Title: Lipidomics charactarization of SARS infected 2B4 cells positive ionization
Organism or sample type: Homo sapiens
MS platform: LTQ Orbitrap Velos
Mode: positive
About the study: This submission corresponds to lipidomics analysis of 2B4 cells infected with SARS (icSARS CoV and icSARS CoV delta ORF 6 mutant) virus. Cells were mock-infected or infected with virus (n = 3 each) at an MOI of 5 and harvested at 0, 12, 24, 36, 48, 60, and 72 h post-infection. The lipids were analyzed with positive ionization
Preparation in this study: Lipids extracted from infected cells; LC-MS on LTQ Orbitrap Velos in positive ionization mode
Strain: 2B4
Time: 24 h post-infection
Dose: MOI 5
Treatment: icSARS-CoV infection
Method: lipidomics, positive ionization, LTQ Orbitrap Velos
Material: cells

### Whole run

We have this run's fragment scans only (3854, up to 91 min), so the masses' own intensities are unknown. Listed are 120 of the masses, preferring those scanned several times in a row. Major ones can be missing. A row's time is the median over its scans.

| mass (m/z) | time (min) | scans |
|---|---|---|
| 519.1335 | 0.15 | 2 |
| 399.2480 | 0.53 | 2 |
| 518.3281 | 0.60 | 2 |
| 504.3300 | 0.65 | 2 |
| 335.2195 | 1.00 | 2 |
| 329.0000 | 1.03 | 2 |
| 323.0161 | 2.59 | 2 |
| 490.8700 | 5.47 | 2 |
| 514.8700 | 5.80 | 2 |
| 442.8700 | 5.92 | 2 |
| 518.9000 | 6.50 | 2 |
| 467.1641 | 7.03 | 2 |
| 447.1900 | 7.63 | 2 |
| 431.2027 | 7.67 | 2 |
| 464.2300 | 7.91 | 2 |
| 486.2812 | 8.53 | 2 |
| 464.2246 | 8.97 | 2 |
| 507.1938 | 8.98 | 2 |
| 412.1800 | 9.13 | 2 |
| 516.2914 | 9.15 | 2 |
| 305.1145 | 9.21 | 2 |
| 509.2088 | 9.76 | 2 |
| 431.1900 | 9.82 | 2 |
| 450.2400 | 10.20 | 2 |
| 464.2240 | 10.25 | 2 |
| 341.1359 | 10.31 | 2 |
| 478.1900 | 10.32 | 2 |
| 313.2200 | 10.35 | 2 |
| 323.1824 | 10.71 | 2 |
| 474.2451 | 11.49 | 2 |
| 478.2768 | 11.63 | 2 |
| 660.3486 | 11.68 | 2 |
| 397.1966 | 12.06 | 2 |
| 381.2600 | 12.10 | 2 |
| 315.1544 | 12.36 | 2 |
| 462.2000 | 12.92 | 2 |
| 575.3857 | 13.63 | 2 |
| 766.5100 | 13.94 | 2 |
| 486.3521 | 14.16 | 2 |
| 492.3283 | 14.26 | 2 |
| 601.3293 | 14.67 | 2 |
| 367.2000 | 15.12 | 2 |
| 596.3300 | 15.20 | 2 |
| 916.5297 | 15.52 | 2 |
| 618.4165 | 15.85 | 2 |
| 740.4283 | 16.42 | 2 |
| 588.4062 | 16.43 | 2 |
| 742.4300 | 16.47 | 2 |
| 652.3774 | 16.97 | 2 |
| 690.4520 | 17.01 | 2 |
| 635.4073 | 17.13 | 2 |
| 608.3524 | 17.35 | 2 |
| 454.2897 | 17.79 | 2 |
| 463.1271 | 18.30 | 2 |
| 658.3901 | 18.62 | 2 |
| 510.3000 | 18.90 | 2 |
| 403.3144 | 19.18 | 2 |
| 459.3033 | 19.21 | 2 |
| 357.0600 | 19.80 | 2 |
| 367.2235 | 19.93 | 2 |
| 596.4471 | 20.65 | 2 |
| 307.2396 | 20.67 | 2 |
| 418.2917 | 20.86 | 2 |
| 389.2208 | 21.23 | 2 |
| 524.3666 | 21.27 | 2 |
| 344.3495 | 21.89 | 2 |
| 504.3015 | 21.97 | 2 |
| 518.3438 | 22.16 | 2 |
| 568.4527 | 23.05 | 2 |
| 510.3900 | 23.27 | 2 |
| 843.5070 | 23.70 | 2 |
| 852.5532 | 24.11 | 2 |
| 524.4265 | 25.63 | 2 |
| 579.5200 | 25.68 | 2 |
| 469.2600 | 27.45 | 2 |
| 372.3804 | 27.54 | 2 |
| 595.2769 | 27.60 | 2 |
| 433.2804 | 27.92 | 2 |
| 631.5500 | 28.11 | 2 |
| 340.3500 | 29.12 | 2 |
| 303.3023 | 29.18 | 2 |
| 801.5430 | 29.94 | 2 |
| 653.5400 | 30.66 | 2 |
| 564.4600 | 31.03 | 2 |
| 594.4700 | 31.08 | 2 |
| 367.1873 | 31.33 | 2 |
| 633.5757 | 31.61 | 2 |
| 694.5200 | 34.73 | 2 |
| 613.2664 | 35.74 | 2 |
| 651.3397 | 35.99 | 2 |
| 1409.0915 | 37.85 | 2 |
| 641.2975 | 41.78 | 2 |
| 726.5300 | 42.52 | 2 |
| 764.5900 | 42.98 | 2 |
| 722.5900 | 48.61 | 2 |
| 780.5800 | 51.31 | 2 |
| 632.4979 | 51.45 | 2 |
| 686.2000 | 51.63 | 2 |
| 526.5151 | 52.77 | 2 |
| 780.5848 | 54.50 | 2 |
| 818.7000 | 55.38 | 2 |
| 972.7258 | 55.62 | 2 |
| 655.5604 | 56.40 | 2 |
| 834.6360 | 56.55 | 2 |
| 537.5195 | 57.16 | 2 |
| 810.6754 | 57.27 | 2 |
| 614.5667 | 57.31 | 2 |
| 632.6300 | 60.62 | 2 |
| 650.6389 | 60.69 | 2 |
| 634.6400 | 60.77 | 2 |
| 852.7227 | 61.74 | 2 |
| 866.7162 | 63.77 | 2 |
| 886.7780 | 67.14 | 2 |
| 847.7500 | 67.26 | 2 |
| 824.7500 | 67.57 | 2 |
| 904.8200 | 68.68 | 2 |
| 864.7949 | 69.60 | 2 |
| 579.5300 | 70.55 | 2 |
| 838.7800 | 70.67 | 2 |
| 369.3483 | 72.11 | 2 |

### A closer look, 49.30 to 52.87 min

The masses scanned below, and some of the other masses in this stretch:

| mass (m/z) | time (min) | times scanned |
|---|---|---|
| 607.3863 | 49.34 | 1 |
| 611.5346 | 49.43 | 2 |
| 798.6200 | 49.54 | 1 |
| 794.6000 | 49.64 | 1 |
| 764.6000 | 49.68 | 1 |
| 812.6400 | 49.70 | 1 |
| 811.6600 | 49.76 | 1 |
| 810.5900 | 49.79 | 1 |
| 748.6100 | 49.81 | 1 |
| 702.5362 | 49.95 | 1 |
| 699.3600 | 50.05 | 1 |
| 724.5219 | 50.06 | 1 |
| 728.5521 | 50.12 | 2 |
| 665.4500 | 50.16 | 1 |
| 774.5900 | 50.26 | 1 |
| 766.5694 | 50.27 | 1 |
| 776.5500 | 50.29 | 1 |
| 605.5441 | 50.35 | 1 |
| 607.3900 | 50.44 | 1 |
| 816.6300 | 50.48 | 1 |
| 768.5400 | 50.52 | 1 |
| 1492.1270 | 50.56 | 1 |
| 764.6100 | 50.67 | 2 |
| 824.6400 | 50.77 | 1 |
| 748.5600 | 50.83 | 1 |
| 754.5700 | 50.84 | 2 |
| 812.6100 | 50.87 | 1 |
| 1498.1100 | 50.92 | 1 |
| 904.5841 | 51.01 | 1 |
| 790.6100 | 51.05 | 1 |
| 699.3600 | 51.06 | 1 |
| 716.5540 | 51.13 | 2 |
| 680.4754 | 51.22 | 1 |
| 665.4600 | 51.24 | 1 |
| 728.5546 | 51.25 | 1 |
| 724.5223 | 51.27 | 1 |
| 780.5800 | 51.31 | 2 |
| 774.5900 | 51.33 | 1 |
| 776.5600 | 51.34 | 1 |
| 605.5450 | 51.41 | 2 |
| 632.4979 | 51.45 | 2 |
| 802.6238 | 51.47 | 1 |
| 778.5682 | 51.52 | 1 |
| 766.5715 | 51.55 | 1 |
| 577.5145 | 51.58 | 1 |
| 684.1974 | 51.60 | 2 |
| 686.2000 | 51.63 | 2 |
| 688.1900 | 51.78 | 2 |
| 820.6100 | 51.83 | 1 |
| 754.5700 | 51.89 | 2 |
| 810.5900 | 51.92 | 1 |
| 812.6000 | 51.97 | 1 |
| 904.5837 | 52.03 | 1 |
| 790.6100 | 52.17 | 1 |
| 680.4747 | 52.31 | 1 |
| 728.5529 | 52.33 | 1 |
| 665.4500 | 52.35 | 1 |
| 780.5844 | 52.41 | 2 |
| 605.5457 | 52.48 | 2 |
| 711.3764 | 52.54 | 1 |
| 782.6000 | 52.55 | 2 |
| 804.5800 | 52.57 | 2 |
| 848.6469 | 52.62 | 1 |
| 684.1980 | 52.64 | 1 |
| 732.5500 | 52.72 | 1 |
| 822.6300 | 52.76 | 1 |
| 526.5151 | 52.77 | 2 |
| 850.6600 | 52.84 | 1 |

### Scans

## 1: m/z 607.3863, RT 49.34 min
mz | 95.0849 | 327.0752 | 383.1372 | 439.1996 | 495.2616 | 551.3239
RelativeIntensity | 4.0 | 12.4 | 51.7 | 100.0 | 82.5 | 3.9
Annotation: C38H56O4P+; most likely C38H55O4P as [M+H]+. No structure assigned. Confidence 0.86.
Peaks: 495.2616 C30H40O4P+; 439.1996 C26H32O4P+; 383.1372 C22H24O4P+; 327.0752 C18H16O4P+
Chance of each structure for C38H55O4P [M+H]+: 0.16 CC(C)(C)c1ccc(OP(=O)(Oc2ccc(C(C)(C)C)cc2C(C)(C)C)Oc2ccc(C(C)(C)C)cc2C(C)(C)C)cc1 (in silico); 0.04 (2-tert-butylphenyl) bis(2,4-ditert-butylphenyl) phosphate, CC(C)(C)c1ccc(OP(=O)(Oc2ccccc2C(C)(C)C)Oc2ccc(C(C)(C)C)cc2C(C)(C)C)c(C(C)(C)C)c1; 0.80 none of these

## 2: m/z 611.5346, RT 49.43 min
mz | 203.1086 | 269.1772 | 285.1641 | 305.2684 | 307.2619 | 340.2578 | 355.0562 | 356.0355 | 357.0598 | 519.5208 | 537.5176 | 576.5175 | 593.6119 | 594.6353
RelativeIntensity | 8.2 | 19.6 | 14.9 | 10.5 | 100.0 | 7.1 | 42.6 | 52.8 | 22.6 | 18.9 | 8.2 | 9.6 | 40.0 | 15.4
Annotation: Best ion formula, uncertain: C41H71O3+.

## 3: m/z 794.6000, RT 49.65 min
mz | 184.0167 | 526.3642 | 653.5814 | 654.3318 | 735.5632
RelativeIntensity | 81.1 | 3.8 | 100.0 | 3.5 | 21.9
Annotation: Best ion formula, uncertain: C46H85NO7P+. Confidence 0.80. Class: Glycerophospholipids. A better scan would help confirm this.
Peaks: 735.5632 C44H80O6P+; 653.5814 C44H77O3+

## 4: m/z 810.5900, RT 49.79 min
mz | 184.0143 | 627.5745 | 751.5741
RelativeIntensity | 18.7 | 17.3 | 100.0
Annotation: Best ion formula, uncertain: C46H85NO8P+. A better scan would help confirm this. Much of the strong signal is not assigned to this ion.

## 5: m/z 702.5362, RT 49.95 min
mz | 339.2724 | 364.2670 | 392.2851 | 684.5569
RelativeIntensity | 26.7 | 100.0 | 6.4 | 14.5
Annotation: Best ion formula, uncertain: C39H77NO7P+. A better scan would help confirm this.

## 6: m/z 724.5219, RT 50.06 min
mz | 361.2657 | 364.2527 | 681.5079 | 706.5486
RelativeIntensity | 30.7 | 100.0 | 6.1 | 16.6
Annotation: Ion formula C41H75NO7P+; adduct and structure open.

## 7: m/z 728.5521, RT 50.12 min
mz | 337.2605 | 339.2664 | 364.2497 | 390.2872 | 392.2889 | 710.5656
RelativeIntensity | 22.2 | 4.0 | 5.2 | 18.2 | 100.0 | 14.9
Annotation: Best ion formula, uncertain: C41H79NO7P+. Confidence 0.85.
Peaks: 392.2889 C20H43NO4P+

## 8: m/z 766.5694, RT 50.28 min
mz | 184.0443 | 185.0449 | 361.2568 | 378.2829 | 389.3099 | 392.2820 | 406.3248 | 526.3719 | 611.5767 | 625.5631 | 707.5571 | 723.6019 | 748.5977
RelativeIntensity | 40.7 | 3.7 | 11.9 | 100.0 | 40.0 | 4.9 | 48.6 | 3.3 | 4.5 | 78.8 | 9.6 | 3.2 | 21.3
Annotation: Best ion formula, uncertain: C44H81NO7P+. A better scan would help confirm this.

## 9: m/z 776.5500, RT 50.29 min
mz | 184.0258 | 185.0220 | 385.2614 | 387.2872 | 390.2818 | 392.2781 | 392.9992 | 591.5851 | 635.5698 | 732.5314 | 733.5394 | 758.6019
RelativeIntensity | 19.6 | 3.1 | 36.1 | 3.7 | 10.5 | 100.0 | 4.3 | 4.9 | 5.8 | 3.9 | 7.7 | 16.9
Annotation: Best ion formula, uncertain: C45H79NO7P+. A better scan would help confirm this. Confidence 0.71.
Peaks: 635.5698 C44H75O2+; 392.2781 C23H38NO4+

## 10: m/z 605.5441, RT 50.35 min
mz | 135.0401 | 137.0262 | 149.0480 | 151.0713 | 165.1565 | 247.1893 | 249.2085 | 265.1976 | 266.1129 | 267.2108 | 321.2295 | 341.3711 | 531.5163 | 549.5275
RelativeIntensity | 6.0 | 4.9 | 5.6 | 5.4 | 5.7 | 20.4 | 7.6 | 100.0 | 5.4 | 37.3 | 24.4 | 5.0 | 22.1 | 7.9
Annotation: Best ion formula, uncertain: C39H73O4+. A better scan would help confirm this.

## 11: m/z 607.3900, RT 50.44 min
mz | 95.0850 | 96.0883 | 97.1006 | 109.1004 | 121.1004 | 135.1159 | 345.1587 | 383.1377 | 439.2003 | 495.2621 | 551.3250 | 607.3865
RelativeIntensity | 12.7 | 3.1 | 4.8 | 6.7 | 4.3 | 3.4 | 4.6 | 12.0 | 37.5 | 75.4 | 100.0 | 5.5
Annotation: C38H56O4P+; most likely C38H55O4P as [M+H]+. No structure assigned. Confidence 0.79.
Peaks: 607.3865 precursor; 551.3250 C34H48O4P+; 495.2621 C30H40O4P+; 439.2003 C26H32O4P+; 383.1377 C22H24O4P+; 345.1587 C20H26O3P+; 121.1004 C9H13+; 109.1004 C8H13+; 97.1006 C7H13+; 95.0850 C7H11+
Chance of each structure for C38H55O4P [M+H]+: 0.15 CC(C)(C)c1ccc(OP(=O)(Oc2ccc(C(C)(C)C)cc2C(C)(C)C)Oc2ccc(C(C)(C)C)cc2C(C)(C)C)cc1 (in silico); 0.06 (2-tert-butylphenyl) bis(2,4-ditert-butylphenyl) phosphate, CC(C)(C)c1ccc(OP(=O)(Oc2ccccc2C(C)(C)C)Oc2ccc(C(C)(C)C)cc2C(C)(C)C)c(C(C)(C)C)c1; 0.79 none of these

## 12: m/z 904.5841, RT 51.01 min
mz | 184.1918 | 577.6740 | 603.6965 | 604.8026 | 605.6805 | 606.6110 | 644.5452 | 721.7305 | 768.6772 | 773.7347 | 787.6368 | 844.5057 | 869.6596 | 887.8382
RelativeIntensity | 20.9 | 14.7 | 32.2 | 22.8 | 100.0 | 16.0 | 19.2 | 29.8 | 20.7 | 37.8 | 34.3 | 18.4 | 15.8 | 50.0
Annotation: Best ion formula, uncertain: C47H87NO13P+. Much of the strong signal is not assigned to this ion.

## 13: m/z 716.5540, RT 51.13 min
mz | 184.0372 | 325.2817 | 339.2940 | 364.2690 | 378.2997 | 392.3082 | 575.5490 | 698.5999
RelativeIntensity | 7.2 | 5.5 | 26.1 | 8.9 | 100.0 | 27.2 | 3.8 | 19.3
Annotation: Ion formula C40H79NO7P+; adduct and structure open. A better scan would help confirm this.

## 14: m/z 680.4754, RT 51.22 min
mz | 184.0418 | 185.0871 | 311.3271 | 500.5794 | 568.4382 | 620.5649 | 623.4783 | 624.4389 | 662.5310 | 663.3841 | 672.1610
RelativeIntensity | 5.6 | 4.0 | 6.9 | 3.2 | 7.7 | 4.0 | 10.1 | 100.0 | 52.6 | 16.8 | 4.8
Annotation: Best ion formula, uncertain: C42H67NO4P+. Another ion of the same compound would help confirm this.

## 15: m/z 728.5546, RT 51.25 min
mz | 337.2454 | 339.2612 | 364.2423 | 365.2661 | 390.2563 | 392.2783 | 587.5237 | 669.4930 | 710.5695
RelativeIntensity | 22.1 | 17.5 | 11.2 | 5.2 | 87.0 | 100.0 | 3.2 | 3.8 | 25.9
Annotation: Best ion formula, uncertain: C41H79NO7P+. A better scan would help confirm this.

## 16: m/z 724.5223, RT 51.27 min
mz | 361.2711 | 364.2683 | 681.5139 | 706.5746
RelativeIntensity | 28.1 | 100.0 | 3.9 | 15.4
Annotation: Best ion formula, uncertain: C41H75NO7P+.

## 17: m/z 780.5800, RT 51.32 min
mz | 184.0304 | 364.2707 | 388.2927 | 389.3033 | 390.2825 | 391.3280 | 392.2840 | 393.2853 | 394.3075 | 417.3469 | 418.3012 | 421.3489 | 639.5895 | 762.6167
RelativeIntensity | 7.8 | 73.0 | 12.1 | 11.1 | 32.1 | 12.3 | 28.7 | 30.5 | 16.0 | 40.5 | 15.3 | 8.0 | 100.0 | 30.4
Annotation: Best ion formula, uncertain: C45H83NO7P+. A better scan would help confirm this. Confidence 0.72.
Peaks: 394.3075 C27H40NO+; 393.2853 C23H39NO4+•; 389.3033 C25H41O3+; 388.2927 C25H40O3+•

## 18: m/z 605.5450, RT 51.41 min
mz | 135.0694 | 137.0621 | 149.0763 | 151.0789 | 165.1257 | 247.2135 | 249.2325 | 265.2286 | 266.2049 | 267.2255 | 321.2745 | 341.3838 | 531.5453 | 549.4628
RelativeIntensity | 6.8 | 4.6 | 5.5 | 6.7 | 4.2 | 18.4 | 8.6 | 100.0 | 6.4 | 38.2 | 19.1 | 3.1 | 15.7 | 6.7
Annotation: Ion formula C39H73O4+; adduct and structure open. A better scan would help confirm this.

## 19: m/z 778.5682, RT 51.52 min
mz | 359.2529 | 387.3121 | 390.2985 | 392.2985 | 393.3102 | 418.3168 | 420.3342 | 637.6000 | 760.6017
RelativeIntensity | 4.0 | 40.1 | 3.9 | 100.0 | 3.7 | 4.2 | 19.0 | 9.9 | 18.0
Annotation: Best ion formula, uncertain: C45H81NO7P+.

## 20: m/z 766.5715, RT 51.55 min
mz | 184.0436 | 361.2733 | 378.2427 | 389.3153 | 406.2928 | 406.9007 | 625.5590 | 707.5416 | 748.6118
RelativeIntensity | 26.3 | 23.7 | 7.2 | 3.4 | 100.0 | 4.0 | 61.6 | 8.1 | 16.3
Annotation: Best ion formula, uncertain: C44H81NO7P+. A better scan would help confirm this. Confidence 0.73.
Peaks: 406.2928 C24H40NO4+; 361.2733 C26H35N+•

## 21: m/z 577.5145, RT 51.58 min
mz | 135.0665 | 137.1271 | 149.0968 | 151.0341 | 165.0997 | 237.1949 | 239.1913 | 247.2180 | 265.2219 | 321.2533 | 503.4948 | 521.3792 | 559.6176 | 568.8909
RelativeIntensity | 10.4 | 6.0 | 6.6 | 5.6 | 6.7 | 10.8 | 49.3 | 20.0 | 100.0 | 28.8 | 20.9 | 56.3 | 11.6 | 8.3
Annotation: Ion formula C37H69O4+; adduct and structure open. A better scan would help confirm this.

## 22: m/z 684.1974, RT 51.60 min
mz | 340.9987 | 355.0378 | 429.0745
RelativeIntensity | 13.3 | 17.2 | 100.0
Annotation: Reads as siloxane background ion. A better scan would help confirm this. Confidence 0.93.

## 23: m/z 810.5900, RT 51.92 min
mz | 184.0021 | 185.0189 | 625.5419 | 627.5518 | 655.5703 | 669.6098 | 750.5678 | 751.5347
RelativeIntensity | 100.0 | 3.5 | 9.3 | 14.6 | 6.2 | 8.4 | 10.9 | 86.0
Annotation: Best ion formula, uncertain: C46H85NO8P+. A better scan would help confirm this.

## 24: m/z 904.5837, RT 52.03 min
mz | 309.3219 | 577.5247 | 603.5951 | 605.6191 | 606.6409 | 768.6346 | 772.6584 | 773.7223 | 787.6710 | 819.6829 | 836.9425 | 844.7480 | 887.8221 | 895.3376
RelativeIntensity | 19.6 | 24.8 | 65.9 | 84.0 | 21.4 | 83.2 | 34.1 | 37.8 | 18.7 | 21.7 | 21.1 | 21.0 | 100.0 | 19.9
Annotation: Best ion formula, uncertain: C47H87NO13P+.

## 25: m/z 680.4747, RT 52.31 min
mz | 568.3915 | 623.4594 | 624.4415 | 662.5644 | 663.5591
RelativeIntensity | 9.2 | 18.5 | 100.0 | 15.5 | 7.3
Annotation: Best ion formula, uncertain: C42H67NO4P+. Another ion of the same compound would help confirm this. Much of the strong signal is not assigned to this ion.

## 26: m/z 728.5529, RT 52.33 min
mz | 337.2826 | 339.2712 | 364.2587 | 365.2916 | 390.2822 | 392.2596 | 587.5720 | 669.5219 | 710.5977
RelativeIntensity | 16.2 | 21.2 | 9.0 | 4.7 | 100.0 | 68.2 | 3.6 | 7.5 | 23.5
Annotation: Best ion formula, uncertain: C41H79NO7P+. A better scan would help confirm this.

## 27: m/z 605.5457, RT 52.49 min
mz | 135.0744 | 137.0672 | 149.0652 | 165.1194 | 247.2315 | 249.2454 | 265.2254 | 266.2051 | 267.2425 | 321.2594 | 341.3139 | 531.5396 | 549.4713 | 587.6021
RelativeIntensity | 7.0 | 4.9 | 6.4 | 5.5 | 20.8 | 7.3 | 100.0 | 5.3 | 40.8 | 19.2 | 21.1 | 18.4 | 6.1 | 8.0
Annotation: Best ion formula, uncertain: C39H73O4+. A better scan would help confirm this.

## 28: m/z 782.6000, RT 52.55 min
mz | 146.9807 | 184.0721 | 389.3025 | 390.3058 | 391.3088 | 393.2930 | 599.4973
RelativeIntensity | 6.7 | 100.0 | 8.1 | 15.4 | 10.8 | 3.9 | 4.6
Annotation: Best ion formula, uncertain: C45H85NO7P+. This spectrum alone may not be enough to confirm it. Confidence 0.53.
Peaks: 599.4973 C39H67O4+; 389.3025 C25H41O3+; 184.0721 C5H15NO4P+

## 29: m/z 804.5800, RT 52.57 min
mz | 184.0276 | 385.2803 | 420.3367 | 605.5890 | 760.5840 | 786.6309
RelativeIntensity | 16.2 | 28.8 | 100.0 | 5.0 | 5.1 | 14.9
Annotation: Best ion formula, uncertain: C47H83NO7P+. A better scan would help confirm this. Confidence 0.54.
Peaks: 184.0276 C8H9O3P+•

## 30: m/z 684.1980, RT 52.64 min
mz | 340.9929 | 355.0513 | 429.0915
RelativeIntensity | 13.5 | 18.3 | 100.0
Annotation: Reads as siloxane background ion. A better scan would help confirm this. Confidence 0.93.

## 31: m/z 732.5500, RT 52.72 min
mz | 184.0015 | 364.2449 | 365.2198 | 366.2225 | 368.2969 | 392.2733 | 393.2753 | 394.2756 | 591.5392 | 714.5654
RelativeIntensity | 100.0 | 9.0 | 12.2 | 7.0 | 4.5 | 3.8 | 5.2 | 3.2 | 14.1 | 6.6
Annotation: Best ion formula, uncertain: C40H79NO8P+. A better scan would help confirm this.

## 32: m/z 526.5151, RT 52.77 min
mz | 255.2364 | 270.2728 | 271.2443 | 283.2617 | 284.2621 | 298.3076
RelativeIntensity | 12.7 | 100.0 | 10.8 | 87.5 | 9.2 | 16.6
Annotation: Ion formula C33H68NO3+; adduct and structure open. A better scan would help confirm this.

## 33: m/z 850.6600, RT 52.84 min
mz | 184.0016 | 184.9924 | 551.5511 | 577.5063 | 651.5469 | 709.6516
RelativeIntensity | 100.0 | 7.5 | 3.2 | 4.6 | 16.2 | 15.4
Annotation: Tentatively the lipid PC 42:3 (C50H94NO8P, [M+H-H2O]+). A better scan would help confirm this. Confidence 0.67.

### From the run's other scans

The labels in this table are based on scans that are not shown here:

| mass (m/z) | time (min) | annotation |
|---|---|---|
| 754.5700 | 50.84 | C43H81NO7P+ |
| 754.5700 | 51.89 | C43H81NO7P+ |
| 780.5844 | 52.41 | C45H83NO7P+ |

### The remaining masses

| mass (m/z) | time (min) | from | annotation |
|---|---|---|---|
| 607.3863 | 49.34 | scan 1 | probably C38H55O4P [M+H]+ |
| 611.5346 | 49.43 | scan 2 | tentatively C41H71O3+ |
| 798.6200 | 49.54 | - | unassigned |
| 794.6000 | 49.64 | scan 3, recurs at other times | tentatively C46H85NO7P+ (perhaps background, or a peak's tail) |
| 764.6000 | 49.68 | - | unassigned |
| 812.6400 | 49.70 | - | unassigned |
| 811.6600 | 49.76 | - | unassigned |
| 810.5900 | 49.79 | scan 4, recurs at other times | tentatively C46H85NO8P+ (the spectrum may be mixed) (perhaps background, or a peak's tail) |
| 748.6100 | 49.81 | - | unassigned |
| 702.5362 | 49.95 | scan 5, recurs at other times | tentatively C39H77NO7P+ (perhaps background, or a peak's tail) |
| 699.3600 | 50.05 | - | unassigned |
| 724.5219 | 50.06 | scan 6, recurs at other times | probably C41H75NO7P+ (perhaps background, or a peak's tail) |
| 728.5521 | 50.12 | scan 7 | tentatively C41H79NO7P+ |
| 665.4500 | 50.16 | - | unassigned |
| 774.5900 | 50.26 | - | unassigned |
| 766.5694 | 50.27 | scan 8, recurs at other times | tentatively C44H81NO7P+ (perhaps background, or a peak's tail) |
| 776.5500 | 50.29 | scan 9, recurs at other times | tentatively C45H79NO7P+ (perhaps background, or a peak's tail) |
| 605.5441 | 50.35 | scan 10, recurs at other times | tentatively C39H73O4+ (perhaps background, or a peak's tail) |
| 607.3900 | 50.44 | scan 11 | probably C38H55O4P [M+H]+ |
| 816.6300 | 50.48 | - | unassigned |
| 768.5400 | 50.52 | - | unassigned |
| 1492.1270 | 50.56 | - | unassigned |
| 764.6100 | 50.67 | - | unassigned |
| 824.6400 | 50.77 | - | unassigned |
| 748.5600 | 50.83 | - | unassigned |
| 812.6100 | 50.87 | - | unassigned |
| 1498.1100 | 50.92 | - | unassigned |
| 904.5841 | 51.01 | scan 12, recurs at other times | tentatively C47H87NO13P+ (the spectrum may be mixed) (perhaps background, or a peak's tail) |
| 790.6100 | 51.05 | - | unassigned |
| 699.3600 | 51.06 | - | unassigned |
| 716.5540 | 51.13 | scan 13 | probably C40H79NO7P+ |
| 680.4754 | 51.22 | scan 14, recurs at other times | tentatively C42H67NO4P+ (perhaps background, or a peak's tail) |
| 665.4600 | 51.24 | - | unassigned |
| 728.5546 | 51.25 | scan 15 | tentatively C41H79NO7P+ |
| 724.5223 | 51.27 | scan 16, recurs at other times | tentatively C41H75NO7P+ (perhaps background, or a peak's tail) |
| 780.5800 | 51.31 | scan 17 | tentatively C45H83NO7P+ |
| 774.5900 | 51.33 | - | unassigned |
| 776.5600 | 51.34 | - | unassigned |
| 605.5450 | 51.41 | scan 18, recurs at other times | probably C39H73O4+ (perhaps background, or a peak's tail) |
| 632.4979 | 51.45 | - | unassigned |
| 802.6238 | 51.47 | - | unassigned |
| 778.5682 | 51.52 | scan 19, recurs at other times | tentatively C45H81NO7P+ (perhaps background, or a peak's tail) |
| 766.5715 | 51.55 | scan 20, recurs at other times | tentatively C44H81NO7P+ (perhaps background, or a peak's tail) |
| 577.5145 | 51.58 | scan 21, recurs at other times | probably C37H69O4+ (perhaps background, or a peak's tail) |
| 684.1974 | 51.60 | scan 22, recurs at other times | probably a siloxane background ion (perhaps background, or a peak's tail) |
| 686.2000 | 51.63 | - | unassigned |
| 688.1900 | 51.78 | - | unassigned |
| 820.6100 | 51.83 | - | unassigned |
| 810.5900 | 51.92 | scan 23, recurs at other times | tentatively C46H85NO8P+ (perhaps background, or a peak's tail) |
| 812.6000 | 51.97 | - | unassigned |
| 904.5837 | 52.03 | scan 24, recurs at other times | tentatively C47H87NO13P+ (perhaps background, or a peak's tail) |
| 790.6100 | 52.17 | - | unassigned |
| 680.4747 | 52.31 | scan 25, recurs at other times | tentatively C42H67NO4P+ (the spectrum may be mixed) (perhaps background, or a peak's tail) |
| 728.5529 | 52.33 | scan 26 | tentatively C41H79NO7P+ |
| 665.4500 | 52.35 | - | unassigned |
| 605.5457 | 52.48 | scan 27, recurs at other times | tentatively C39H73O4+ (perhaps background, or a peak's tail) |
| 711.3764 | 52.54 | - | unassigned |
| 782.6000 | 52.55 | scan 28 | tentatively C45H85NO7P+ |
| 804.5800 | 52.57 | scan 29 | tentatively C47H83NO7P+ |
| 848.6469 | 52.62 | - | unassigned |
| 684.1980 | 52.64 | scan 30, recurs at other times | probably a siloxane background ion (perhaps background, or a peak's tail) |
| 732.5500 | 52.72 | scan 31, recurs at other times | tentatively C40H79NO8P+ (perhaps background, or a peak's tail) |
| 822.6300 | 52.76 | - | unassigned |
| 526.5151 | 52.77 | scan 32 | probably C33H68NO3+ |
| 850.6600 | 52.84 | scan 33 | tentatively PC 42:3, C50H94NO8P [M+H-H2O]+ |